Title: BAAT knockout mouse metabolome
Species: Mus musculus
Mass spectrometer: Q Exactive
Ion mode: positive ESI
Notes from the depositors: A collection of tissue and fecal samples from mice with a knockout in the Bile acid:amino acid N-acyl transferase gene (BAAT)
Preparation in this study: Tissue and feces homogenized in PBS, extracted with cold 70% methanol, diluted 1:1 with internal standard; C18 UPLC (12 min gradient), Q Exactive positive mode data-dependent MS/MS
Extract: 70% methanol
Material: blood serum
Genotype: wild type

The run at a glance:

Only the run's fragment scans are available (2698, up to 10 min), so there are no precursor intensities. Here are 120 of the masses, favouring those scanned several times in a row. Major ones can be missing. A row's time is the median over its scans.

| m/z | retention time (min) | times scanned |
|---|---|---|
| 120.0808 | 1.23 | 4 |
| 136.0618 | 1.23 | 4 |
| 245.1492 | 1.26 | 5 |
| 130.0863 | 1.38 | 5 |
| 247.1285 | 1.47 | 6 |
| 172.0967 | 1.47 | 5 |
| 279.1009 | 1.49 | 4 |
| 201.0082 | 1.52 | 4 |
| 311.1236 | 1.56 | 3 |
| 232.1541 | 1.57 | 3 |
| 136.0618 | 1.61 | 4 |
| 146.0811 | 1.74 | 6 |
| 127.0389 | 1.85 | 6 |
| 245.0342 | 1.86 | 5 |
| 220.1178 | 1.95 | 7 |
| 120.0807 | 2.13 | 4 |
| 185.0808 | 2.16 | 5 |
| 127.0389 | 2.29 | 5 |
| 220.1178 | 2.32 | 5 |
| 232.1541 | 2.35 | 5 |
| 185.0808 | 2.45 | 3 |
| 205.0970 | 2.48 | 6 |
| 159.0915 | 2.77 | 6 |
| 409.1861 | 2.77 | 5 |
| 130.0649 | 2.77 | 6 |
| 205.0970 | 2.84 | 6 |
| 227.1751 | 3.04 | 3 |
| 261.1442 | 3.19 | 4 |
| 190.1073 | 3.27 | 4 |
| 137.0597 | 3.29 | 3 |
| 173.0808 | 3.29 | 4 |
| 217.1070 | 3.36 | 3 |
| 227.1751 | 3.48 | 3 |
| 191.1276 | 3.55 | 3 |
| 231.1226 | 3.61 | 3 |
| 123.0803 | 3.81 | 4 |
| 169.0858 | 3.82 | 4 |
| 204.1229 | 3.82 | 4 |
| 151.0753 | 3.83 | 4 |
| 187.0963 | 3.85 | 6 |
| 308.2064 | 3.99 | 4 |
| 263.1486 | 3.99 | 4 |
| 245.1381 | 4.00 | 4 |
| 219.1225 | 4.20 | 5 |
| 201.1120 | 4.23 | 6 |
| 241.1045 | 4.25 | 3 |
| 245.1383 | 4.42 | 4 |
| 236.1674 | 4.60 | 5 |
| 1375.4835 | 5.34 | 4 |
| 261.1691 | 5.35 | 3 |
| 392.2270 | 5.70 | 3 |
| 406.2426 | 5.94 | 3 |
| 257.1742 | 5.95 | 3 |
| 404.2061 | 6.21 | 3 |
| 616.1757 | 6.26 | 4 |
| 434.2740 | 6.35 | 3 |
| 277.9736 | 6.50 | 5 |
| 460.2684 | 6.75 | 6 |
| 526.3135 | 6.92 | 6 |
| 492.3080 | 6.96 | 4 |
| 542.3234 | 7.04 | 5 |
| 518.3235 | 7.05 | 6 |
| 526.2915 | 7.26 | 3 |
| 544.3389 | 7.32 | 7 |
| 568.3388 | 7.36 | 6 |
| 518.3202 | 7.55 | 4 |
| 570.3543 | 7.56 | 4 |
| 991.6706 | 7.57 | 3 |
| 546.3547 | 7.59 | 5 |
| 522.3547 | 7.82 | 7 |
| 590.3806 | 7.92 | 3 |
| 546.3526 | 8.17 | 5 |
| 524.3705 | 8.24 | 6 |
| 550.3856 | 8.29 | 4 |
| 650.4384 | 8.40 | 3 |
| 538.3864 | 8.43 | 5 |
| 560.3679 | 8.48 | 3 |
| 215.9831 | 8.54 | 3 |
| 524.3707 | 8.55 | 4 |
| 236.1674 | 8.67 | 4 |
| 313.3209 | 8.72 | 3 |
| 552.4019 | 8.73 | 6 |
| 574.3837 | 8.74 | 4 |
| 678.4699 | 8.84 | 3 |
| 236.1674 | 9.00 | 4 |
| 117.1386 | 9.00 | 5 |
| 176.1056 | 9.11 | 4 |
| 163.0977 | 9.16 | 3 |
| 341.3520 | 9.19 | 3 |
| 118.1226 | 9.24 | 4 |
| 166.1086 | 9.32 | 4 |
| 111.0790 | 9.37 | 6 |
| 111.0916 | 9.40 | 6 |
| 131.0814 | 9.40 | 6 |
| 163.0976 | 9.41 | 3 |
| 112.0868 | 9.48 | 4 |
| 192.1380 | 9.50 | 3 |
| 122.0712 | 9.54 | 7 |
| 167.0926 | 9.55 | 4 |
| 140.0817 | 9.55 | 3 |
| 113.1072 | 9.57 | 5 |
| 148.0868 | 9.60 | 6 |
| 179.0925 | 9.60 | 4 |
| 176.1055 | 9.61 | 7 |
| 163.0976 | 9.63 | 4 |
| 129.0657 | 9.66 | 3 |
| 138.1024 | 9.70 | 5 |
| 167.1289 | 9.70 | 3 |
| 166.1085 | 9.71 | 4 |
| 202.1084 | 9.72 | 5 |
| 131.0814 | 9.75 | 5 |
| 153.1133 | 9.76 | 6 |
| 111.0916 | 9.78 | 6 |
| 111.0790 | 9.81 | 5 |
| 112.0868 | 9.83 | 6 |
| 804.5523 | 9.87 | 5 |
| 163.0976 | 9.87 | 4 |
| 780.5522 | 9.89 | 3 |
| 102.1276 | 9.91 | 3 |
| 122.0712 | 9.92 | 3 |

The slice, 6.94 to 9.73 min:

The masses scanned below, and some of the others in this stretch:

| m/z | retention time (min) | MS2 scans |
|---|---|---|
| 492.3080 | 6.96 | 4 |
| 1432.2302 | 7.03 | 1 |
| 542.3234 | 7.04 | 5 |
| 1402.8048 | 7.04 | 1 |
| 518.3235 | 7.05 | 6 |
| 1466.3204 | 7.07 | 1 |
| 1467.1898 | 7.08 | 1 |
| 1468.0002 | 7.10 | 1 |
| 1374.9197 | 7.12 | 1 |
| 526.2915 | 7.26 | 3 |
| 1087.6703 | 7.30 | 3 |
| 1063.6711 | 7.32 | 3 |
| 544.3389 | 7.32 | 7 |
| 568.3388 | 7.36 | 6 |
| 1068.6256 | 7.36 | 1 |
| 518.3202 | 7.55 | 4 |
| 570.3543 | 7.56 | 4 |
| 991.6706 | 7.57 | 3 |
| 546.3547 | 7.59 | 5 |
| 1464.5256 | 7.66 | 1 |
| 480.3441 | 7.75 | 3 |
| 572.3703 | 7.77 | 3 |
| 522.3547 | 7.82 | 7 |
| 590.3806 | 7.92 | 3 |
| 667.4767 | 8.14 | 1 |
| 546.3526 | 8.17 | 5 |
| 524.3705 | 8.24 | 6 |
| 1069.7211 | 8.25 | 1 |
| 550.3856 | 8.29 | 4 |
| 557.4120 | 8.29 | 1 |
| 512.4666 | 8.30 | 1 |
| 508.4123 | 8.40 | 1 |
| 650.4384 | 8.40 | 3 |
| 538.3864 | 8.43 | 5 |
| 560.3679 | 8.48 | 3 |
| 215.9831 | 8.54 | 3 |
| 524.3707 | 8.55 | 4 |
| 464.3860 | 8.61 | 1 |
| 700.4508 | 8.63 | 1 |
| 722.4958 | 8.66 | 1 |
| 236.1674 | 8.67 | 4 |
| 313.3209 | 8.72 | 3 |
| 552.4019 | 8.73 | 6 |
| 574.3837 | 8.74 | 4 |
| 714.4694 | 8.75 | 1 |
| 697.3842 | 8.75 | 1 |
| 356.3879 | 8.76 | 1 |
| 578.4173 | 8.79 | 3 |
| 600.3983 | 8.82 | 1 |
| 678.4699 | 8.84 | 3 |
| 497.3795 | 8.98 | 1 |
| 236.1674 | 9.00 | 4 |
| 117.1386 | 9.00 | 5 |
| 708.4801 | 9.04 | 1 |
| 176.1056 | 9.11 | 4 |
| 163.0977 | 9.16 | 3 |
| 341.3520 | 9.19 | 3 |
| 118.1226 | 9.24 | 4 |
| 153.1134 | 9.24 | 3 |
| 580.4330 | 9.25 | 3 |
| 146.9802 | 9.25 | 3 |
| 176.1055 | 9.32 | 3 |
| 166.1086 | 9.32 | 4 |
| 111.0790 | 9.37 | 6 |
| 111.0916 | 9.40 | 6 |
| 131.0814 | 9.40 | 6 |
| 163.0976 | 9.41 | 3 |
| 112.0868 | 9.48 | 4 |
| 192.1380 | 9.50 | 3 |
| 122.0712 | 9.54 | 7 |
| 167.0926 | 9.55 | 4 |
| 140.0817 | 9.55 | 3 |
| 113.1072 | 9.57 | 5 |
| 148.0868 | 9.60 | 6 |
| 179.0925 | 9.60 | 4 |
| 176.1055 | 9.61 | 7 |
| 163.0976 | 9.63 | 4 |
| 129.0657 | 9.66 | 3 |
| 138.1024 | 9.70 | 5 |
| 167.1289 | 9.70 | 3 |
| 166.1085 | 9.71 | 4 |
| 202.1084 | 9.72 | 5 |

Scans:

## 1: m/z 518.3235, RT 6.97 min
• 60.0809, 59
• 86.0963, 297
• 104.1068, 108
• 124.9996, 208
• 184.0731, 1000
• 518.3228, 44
Fragments are those of a lysophosphatidylcholine. Mass fits LPC 18:3, C26H48NO7P, as [M+H]+.
Peaks:
- m/z 518.3228 precursor
- m/z 184.0731 C5H15NO4P+
- m/z 124.9996 C2H6O4P+
- m/z 104.1068 C5H14NO+
- m/z 86.0963 C5H12N+
- m/z 60.0809 C3H10N+

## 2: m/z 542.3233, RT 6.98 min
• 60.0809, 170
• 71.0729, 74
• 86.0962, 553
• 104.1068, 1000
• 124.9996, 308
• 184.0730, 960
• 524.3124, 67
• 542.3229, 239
Level 3: LPC 20:5 | C28H48NO7P | [M+H]+.
Peaks:
- m/z 542.3229 precursor
- m/z 524.3124 C28H47NO6P+
- m/z 184.0730 C5H15NO4P+
- m/z 124.9996 C2H6O4P+
- m/z 104.1068 C5H14NO+
- m/z 86.0962 C5H12N+
- m/z 60.0809 C3H10N+

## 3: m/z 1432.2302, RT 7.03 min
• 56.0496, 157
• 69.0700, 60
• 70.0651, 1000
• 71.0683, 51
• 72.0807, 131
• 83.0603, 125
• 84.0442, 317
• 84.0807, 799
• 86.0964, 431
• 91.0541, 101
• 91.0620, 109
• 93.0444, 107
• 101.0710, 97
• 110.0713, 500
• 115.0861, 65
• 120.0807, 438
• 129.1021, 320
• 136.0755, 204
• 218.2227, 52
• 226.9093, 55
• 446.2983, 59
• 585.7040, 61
Low-mass fragments fit 136.0755 C8H10NO+, 129.1021 C6H13N2O+, 120.0807 C8H10N+, 115.0861 C5H11N2O+, 110.0713 C5H8N3+, 101.0710 C4H9N2O+, 93.0444 C5H5N2+, 91.0541 C7H7+, 86.0964 C5H12N+, 84.0807 C5H10N+, 84.0442 C4H6NO+, 83.0603 C4H7N2+, 72.0807 C4H10N+, 70.0651 C4H8N+, 69.0700 C5H9+, 56.0496 C3H6N+. Commonly read as 136.0755 (tyrosine immonium), 120.0807 (phenylalanine immonium), 110.0713 (histidine immonium), though other structures fit. No formula scored well. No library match.

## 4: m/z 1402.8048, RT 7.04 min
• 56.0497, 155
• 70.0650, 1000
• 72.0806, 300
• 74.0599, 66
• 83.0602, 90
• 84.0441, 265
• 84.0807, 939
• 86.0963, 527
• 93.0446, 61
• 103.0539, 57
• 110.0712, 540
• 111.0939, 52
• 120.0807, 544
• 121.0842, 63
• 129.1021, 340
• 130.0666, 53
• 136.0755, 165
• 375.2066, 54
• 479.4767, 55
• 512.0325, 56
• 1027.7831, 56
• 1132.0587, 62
Low-mass fragments fit 136.0755 C8H10NO+, 129.1021 C6H13N2O+, 120.0807 C8H10N+, 110.0712 C5H8N3+, 103.0539 C8H7+, 93.0446 C5H5N2+, 86.0963 C5H12N+, 84.0807 C5H10N+, 84.0441 C4H6NO+, 83.0602 C4H7N2+, 74.0599 C3H8NO+, 72.0806 C4H10N+, 70.0650 C4H8N+, 56.0497 C3H6N+. Commonly read as 136.0755 (tyrosine immonium), 120.0807 (phenylalanine immonium), 110.0712 (histidine immonium), though other structures fit. No formula scored well. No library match.

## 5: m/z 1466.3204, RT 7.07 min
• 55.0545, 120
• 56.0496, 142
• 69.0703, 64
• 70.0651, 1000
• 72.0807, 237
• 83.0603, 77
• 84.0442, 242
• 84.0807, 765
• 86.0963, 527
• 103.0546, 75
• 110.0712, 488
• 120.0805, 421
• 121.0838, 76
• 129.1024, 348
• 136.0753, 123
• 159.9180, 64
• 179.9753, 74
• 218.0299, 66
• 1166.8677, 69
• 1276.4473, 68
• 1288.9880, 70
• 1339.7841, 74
Low-mass fragments fit 136.0753 C8H10NO+, 129.1024 C6H13N2O+, 120.0805 C8H10N+, 110.0712 C5H8N3+, 103.0546 C8H7+, 86.0963 C5H12N+, 84.0807 C5H10N+, 84.0442 C4H6NO+, 83.0603 C4H7N2+, 72.0807 C4H10N+, 70.0651 C4H8N+, 69.0703 C5H9+, 56.0496 C3H6N+, 55.0545 C4H7+. Commonly read as 120.0805 (phenylalanine immonium), 110.0712 (histidine immonium), 86.0963 (leucine or isoleucine immonium), though other structures fit. No formula scored well. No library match.

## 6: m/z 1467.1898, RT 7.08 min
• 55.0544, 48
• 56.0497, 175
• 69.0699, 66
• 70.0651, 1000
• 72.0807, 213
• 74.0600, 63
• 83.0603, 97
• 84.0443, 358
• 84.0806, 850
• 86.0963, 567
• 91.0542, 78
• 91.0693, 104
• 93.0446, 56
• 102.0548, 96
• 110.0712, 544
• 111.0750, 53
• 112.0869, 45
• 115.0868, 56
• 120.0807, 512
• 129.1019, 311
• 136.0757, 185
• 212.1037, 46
Low-mass fragments fit 136.0757 C8H10NO+, 129.1019 C6H13N2O+, 120.0807 C8H10N+, 115.0868 C5H11N2O+, 110.0712 C5H8N3+, 102.0548 C4H8NO2+, 93.0446 C5H5N2+, 91.0542 C7H7+, 86.0963 C5H12N+, 84.0806 C5H10N+, 84.0443 C4H6NO+, 83.0603 C4H7N2+, 74.0600 C3H8NO+, 72.0807 C4H10N+, 70.0651 C4H8N+, 69.0699 C5H9+, 56.0497 C3H6N+. Commonly read as 136.0757 (tyrosine immonium), 120.0807 (phenylalanine immonium), 110.0712 (histidine immonium), though other structures fit. No formula scored well. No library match.

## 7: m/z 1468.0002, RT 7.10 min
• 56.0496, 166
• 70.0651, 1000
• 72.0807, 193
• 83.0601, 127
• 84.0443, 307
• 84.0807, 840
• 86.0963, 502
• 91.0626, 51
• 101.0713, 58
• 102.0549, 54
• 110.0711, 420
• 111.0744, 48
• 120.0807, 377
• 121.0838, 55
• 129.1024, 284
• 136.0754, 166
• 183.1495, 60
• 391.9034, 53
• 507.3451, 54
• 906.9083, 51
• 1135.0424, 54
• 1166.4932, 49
Low-mass fragments fit 136.0754 C8H10NO+, 129.1024 C6H13N2O+, 120.0807 C8H10N+, 110.0711 C5H8N3+, 102.0549 C4H8NO2+, 101.0713 C4H9N2O+, 86.0963 C5H12N+, 84.0807 C5H10N+, 84.0443 C4H6NO+, 83.0601 C4H7N2+, 72.0807 C4H10N+, 70.0651 C4H8N+, 56.0496 C3H6N+. Commonly read as 136.0754 (tyrosine immonium), 120.0807 (phenylalanine immonium), 110.0711 (histidine immonium), though other structures fit. No formula scored well. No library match.

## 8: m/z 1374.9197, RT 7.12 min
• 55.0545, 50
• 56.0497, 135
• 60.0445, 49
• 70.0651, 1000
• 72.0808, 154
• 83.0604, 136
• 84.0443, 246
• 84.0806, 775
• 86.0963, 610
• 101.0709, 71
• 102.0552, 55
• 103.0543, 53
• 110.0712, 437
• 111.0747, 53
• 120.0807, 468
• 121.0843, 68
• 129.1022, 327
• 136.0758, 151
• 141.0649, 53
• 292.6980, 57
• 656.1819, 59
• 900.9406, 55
Low-mass fragments fit 136.0758 C8H10NO+, 129.1022 C6H13N2O+, 120.0807 C8H10N+, 110.0712 C5H8N3+, 103.0543 C8H7+, 102.0552 C4H8NO2+, 101.0709 C4H9N2O+, 86.0963 C5H12N+, 84.0806 C5H10N+, 84.0443 C4H6NO+, 83.0604 C4H7N2+, 72.0808 C4H10N+, 70.0651 C4H8N+, 56.0497 C3H6N+. Commonly read as 136.0758 (tyrosine immonium), 120.0807 (phenylalanine immonium), 110.0712 (histidine immonium), though other structures fit. No formula scored well. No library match.

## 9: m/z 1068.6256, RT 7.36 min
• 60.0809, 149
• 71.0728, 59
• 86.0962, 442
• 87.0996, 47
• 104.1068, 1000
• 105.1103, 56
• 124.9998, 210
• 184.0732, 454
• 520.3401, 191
Low-mass fragments fit 104.1068 C5H14NO+, 86.0962 C5H12N+, 60.0809 C3H10N+. Commonly read as 104.1068 (choline), though other structures fit. No formula scored well. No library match.

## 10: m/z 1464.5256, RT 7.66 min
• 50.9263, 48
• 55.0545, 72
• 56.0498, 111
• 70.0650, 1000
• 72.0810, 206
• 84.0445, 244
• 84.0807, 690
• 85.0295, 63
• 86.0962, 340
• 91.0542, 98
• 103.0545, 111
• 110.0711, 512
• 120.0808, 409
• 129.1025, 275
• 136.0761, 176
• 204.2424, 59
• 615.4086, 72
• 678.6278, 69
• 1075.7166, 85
Low-mass fragments fit 136.0761 C8H10NO+, 129.1025 C6H13N2O+, 120.0808 C8H10N+, 110.0711 C5H8N3+, 103.0545 C8H7+, 91.0542 C7H7+, 86.0962 C5H12N+, 84.0807 C5H10N+, 84.0445 C4H6NO+, 72.0810 C4H10N+, 70.0650 C4H8N+, 56.0498 C3H6N+, 55.0545 C4H7+. Commonly read as 136.0761 (tyrosine immonium), 120.0808 (phenylalanine immonium), 110.0711 (histidine immonium), though other structures fit. No formula scored well. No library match.

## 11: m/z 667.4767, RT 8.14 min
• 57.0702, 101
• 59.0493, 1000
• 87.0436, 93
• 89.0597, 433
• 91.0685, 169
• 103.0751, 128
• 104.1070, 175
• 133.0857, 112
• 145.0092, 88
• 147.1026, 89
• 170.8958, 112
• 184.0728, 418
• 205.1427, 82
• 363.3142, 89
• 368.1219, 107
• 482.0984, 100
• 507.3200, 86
Low-mass fragments fit 133.0857 C6H13O3+, 104.1070 C5H14NO+, 103.0751 C5H11O2+, 89.0597 C4H9O2+, 87.0436 C4H7O2+, 59.0493 C3H7O+, 57.0702 C4H9+. Commonly read as 104.1070 (choline), 89.0597 (polyethylene glycol unit), though other structures fit. No formula scored well. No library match.

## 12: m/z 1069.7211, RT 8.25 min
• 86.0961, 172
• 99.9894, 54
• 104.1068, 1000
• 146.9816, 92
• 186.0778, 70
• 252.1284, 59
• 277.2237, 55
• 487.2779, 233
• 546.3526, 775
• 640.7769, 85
The ion is C52H108N2NaO14P2+. Class: Glycerophospholipids.
Peaks:
- m/z 277.2237 C15H30N2NaO+
- m/z 146.9816 C2H5NaO4P+
- m/z 104.1068 C5H14NO+
- m/z 86.0961 C5H12N+

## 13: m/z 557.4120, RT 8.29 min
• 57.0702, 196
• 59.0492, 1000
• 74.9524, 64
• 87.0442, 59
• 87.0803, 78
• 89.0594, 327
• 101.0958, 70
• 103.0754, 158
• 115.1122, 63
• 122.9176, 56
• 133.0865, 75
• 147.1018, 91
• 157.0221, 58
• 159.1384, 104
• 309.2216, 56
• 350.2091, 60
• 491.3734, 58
Low-mass fragments fit 147.1018 C7H15O3+, 115.1122 C7H15O+, 103.0754 C5H11O2+, 101.0958 C6H13O+, 89.0594 C4H9O2+, 87.0803 C5H11O+, 87.0442 C4H7O2+, 59.0492 C3H7O+, 57.0702 C4H9+. Commonly read as 89.0594 (polyethylene glycol unit), though other structures fit. No formula scored well. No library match.

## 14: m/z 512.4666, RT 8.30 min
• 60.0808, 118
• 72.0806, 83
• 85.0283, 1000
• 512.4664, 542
[M+H]+ of CAR 24:0, C31H61NO4 (rule-based lipid annotation).
Peaks:
- m/z 512.4664 precursor
- m/z 85.0283 C4H5O2+
- m/z 72.0806 C4H10N+
- m/z 60.0808 C3H10N+

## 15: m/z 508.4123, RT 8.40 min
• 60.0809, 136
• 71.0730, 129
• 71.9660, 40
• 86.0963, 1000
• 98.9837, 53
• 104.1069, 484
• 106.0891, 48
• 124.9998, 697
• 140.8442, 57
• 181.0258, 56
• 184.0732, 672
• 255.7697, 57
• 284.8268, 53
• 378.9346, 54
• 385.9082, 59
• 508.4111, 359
The ion is C27H59NO5P+.
Ranked candidates:
- CCCCCCCCCCCCCCCCCCCC(CO[P+]([O-])(O)OCC[N+](C)(C)C)OC as [M+H]+ (0.24)
- CCCCCCCCCCCCCCCCCCCCC(O)COP(=O)(O)OCC[N+](C)(C)C as [M+H]+ (0.10)
- CCCCCCCCCCCCCCCCOCC(COP(=O)([O-])OCC[N+](C)(C)C)C(C)C as [M+H]+ (0.05)
- none of these (0.61)
Peaks:
- m/z 508.4111 precursor
- m/z 184.0732 C5H15NO4P+
- m/z 181.0258 C5H10O5P+
- m/z 124.9998 C2H6O4P+
- m/z 104.1069 C5H14NO+
- m/z 98.9837 H4O4P+
- m/z 86.0963 C5H12N+
- m/z 60.0809 C3H10N+

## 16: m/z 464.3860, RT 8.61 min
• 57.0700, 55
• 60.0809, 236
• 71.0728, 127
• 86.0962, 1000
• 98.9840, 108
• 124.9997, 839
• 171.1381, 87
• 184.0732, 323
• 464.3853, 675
The ion is C25H55NO4P+.
Peaks:
- m/z 464.3853 precursor
- m/z 184.0732 C5H15NO4P+
- m/z 124.9997 C2H6O4P+
- m/z 98.9840 H4O4P+
- m/z 86.0962 C5H12N+
- m/z 60.0809 C3H10N+
- m/z 57.0700 C4H9+

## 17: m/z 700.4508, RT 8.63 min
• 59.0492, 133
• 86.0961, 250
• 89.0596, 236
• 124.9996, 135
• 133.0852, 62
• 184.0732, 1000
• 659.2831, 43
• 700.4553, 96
The ion is C35H68NNaO9P+. Class: Glycerophospholipids. Another ion of the same compound would help confirm this.
Peaks:
- m/z 700.4553 precursor
- m/z 86.0961 C5H12N+
- m/z 59.0492 C3H7O+

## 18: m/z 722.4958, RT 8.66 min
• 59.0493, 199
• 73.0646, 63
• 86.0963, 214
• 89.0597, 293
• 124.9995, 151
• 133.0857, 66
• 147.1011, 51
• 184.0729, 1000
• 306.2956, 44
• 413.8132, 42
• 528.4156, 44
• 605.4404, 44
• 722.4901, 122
Lipid PC 29:1;O2 (C37H72NO10P, [M+H]+); chains and positions are not fixed.
Peaks:
- m/z 722.4901 precursor
- m/z 605.4404 C36H61O7+
- m/z 528.4156 C30H59NO4P+
- m/z 184.0729 C5H15NO4P+
- m/z 147.1011 C7H15O3+
- m/z 124.9995 C2H6O4P+
- m/z 86.0963 C5H12N+
- m/z 73.0646 C4H9O+
- m/z 59.0493 C3H7O+

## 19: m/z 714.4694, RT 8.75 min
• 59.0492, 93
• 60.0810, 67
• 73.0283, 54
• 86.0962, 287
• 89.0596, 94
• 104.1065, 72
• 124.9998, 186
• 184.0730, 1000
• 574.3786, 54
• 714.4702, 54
The ion is C38H69NO9P+. Class: Glycerophospholipids.
Peaks:
- m/z 714.4702 precursor
- m/z 184.0730 C5H15NO4P+
- m/z 124.9998 C2H6O4P+
- m/z 104.1065 C5H14NO+
- m/z 86.0962 C5H12N+
- m/z 73.0283 C3H5O2+
- m/z 60.0810 C3H10N+
- m/z 59.0492 C3H7O+

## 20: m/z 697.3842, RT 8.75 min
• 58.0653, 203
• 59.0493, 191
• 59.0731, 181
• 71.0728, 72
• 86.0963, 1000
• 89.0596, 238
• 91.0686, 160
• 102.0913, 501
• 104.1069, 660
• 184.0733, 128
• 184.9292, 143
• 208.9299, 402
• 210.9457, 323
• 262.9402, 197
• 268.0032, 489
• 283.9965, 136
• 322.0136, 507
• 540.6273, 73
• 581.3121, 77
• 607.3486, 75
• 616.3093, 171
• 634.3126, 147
Low-mass fragments fit 104.1069 C5H14NO+, 102.0913 C5H12NO+, 89.0596 C4H9O2+, 86.0963 C5H12N+, 59.0493 C3H7O+, 58.0653 C3H8N+. Commonly read as 104.1069 (choline), 89.0596 (polyethylene glycol unit), though other structures fit. No formula scored well. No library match.

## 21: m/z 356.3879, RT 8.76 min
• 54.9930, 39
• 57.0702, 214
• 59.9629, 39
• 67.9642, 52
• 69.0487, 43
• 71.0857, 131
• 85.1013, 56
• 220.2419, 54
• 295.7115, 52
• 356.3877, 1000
Ion formula probably C23H50NO+.
Peaks:
- m/z 356.3877 precursor
- m/z 85.1013 C6H13+
- m/z 71.0857 C5H11+
- m/z 57.0702 C4H9+

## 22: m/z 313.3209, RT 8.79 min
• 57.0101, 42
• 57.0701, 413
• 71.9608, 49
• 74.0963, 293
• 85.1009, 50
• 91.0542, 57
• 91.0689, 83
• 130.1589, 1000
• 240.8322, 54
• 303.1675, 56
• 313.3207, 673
Ion C19H41N2O+, likely [M+H]+ of C19H40N2O; structure open. Class: Organic carbonic acids and derivatives.
Ranked candidates for C19H40N2O [M+H]+:
- 1,1-dibutyl-3-decylurea, CCCCCCCCCCNC(=O)N(CCCC)CCCC (0.28)
- none of these (0.72)
Peaks:
- m/z 313.3207 precursor
- m/z 130.1589 C8H20N+
- m/z 91.0542 C7H7+
- m/z 85.1009 C6H13+
- m/z 74.0963 C4H12N+
- m/z 57.0701 C4H9+

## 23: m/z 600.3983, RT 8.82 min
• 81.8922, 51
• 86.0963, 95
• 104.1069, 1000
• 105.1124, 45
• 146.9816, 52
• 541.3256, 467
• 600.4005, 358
Ion C30H60NNaO7P+, likely [M+Na]+ of C30H60NO7P; structure open. Class: Glycerophospholipids.
Peaks:
- m/z 600.4005 precursor
- m/z 541.3256 C27H51NaO7P+
- m/z 146.9816 C2H5NaO4P+
- m/z 104.1069 C5H14NO+
- m/z 86.0963 C5H12N+

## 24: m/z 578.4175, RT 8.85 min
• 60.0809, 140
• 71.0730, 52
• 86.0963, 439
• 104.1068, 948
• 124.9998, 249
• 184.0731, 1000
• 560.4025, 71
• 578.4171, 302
Appears at about the same time as scan 23, and together they fit one molecule, C30H60NO7P, as [M+Na]+ there and [M+H]+ here. LPC 22:1, C30H60NO7P, [M+H]+; lysophosphatidylcholine by its class-specific fragments. Double-bond position and branching are not determined.
Peaks:
- m/z 578.4171 precursor
- m/z 184.0731 C5H15NO4P+
- m/z 124.9998 C2H6O4P+
- m/z 104.1068 C5H14NO+
- m/z 86.0963 C5H12N+
- m/z 60.0809 C3H10N+

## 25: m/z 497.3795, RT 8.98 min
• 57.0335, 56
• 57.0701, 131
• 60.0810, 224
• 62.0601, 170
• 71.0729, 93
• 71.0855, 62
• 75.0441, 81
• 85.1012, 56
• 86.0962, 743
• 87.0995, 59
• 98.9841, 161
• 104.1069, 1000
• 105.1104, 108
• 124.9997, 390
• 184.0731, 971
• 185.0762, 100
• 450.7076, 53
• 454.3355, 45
Tentatively the lipid LPE O-20:0 (C25H54NO6P, [M+H]+). The selected precursor is its M+1 isotope peak.

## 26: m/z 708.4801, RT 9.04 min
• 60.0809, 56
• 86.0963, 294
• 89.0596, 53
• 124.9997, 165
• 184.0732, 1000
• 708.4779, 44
The ion is C36H71NO10P+. Class: Glycerophospholipids.
Peaks:
- m/z 708.4779 precursor
- m/z 184.0732 C5H15NO4P+
- m/z 124.9997 C2H6O4P+
- m/z 86.0963 C5H12N+
- m/z 60.0809 C3H10N+

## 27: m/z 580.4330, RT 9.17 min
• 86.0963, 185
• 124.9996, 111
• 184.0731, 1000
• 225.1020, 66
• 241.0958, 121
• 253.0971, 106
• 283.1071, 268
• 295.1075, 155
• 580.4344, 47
[M+H]+ of LPC 22:0, C30H62NO7P (rule-based lipid annotation). The spectrum gives chain length, not branching or attachment site.
Peaks:
- m/z 580.4344 precursor
- m/z 184.0731 C5H15NO4P+
- m/z 124.9996 C2H6O4P+
- m/z 86.0963 C5H12N+

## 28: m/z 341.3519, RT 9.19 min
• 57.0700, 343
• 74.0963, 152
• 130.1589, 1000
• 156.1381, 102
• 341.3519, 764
Ion C21H45N2O+, likely [M+H]+ of C21H44N2O; structure open. Class: Organic carbonic acids and derivatives.
Ranked candidates for C21H44N2O [M+H]+:
- 1,1-dibutyl-3-dodecylurea, CCCCCCCCCCCCNC(=O)N(CCCC)CCCC (0.48)
- none of these (0.52)
Peaks:
- m/z 341.3519 precursor
- m/z 156.1381 C9H18NO+
- m/z 130.1589 C8H20N+
- m/z 74.0963 C4H12N+
- m/z 57.0700 C4H9+

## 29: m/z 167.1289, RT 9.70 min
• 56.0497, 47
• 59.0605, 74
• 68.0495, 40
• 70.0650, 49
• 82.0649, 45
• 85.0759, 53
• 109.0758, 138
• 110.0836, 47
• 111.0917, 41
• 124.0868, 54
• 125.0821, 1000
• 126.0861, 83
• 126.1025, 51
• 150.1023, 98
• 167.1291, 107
The ion is C8H15N4+.
Peaks:
- m/z 167.1291 precursor
- m/z 150.1023 C8H12N3+
- m/z 126.1025 C6H12N3+
- m/z 125.0821 C5H9N4+
- m/z 124.0868 C6H10N3+
- m/z 111.0917 C6H11N2+
- m/z 109.0758 C6H9N2+
- m/z 85.0759 C4H9N2+
- m/z 82.0649 C5H8N+
- m/z 70.0650 C4H8N+
- m/z 68.0495 C4H6N+
- m/z 59.0605 C2H7N2+
- m/z 56.0497 C3H6N+

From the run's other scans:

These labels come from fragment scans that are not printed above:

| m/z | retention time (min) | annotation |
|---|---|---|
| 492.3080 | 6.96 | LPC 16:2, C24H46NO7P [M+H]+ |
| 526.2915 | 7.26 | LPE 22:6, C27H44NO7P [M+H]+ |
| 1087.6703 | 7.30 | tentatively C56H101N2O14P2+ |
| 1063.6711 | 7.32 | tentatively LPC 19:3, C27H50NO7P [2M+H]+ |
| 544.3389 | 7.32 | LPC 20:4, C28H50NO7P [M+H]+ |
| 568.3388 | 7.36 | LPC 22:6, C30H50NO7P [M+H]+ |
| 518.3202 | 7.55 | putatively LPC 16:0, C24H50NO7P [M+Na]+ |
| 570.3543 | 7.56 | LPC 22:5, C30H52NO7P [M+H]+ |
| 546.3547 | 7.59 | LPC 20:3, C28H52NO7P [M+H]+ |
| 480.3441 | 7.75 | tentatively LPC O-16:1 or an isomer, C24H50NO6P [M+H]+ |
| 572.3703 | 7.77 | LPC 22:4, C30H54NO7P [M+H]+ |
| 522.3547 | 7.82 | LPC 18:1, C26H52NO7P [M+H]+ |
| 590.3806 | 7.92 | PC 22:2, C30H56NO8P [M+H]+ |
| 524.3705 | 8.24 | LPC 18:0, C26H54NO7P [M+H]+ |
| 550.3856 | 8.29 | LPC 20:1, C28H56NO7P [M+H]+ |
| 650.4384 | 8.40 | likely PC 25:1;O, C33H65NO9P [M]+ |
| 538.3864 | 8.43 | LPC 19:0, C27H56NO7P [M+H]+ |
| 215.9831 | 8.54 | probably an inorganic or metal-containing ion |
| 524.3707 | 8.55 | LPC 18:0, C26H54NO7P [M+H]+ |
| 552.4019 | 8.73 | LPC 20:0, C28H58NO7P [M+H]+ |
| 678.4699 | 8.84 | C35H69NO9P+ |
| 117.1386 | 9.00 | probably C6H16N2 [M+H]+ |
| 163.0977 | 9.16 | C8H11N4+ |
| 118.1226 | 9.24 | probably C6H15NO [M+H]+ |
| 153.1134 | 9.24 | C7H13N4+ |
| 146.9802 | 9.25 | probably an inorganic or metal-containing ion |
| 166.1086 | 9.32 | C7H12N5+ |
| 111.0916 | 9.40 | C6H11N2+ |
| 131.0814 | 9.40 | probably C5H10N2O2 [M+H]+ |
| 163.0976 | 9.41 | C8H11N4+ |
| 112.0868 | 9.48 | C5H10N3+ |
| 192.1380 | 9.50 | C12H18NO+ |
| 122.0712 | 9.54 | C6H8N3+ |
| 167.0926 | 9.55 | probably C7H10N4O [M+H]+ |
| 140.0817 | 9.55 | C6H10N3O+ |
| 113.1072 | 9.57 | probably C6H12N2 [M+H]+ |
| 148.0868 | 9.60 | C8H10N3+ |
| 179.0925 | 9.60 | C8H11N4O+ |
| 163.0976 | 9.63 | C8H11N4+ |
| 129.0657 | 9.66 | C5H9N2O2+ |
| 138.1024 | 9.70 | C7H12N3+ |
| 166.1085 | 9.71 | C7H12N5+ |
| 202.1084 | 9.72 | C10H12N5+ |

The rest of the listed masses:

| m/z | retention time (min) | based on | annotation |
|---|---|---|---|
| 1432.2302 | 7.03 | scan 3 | unlabelled |
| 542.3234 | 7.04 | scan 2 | LPC 20:5, C28H48NO7P [M+H]+ |
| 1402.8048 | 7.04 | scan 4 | unlabelled |
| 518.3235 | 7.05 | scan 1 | LPC 18:3, C26H48NO7P [M+H]+ |
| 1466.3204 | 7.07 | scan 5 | unlabelled |
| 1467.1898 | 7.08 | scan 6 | unlabelled |
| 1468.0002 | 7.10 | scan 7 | unlabelled |
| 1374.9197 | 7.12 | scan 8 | unlabelled |
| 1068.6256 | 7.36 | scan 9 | unlabelled |
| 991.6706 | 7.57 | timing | probably [2M+H]+ of the molecule that gives 518.3202 (putatively LPC 16:0) |
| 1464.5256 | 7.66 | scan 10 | unlabelled |
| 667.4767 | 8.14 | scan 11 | unlabelled |
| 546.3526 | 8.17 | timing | probably [M+Na]+ of the molecule that gives 524.3705 (LPC 18:0) |
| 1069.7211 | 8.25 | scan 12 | C52H108N2NaO14P2+ |
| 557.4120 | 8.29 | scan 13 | unlabelled |
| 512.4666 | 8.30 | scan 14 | CAR 24:0, C31H61NO4 [M+H]+ |
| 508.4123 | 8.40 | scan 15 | C27H59NO5P+ |
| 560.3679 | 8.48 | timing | probably [M+Na]+ of the molecule that gives 538.3864 (LPC 19:0) |
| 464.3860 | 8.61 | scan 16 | C25H55NO4P+ |
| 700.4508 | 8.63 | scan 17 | probably C35H68NNaO9P+ |
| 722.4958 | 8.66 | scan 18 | PC 29:1;O2, C37H72NO10P [M+H]+ |
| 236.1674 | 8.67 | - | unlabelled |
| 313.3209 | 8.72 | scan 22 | probably C19H40N2O [M+H]+ |
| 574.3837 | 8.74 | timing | probably [M+Na]+ of the molecule that gives 552.4019 (LPC 20:0) |
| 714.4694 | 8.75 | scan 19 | C38H69NO9P+ |
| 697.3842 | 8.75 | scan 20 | unlabelled |
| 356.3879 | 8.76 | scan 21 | tentatively C23H50NO+ |
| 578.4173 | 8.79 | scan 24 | LPC 22:1, C30H60NO7P [M+H]+ |
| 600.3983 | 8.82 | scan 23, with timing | probably [M+Na]+ of the molecule that gives 578.4173 (LPC 22:1) |
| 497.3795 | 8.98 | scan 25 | perhaps an isotope peak of C25H55NO6P+ |
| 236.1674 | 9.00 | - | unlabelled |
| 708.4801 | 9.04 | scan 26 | C36H71NO10P+ |
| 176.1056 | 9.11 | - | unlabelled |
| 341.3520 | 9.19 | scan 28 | probably C21H44N2O [M+H]+ |
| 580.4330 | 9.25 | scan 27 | LPC 22:0, C30H62NO7P [M+H]+ |
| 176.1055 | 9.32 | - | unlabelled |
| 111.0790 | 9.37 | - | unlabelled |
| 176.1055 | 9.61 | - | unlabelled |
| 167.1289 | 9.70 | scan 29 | C8H15N4+ |

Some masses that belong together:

- At 7.55 min, 2 masses probably come from one molecule, putatively LPC 16:0 (C24H50NO7P): 518.3202 [M+Na]+ and 991.6706 [2M+H]+.
- At 8.24 min, 2 masses probably come from one molecule, LPC 18:0 (C26H54NO7P): 524.3705 [M+H]+ and 546.3526 [M+Na]+.
- At 8.43 min, 2 masses probably come from one molecule, LPC 19:0 (C27H56NO7P): 538.3864 [M+H]+ and 560.3679 [M+Na]+.
- At 8.73 min, 2 masses probably come from one molecule, LPC 20:0 (C28H58NO7P): 552.4019 [M+H]+ and 574.3837 [M+Na]+.
- At 8.79 min, 2 masses probably come from one molecule, LPC 22:1 (C30H60NO7P): 578.4173 [M+H]+ and 600.3983 [M+Na]+.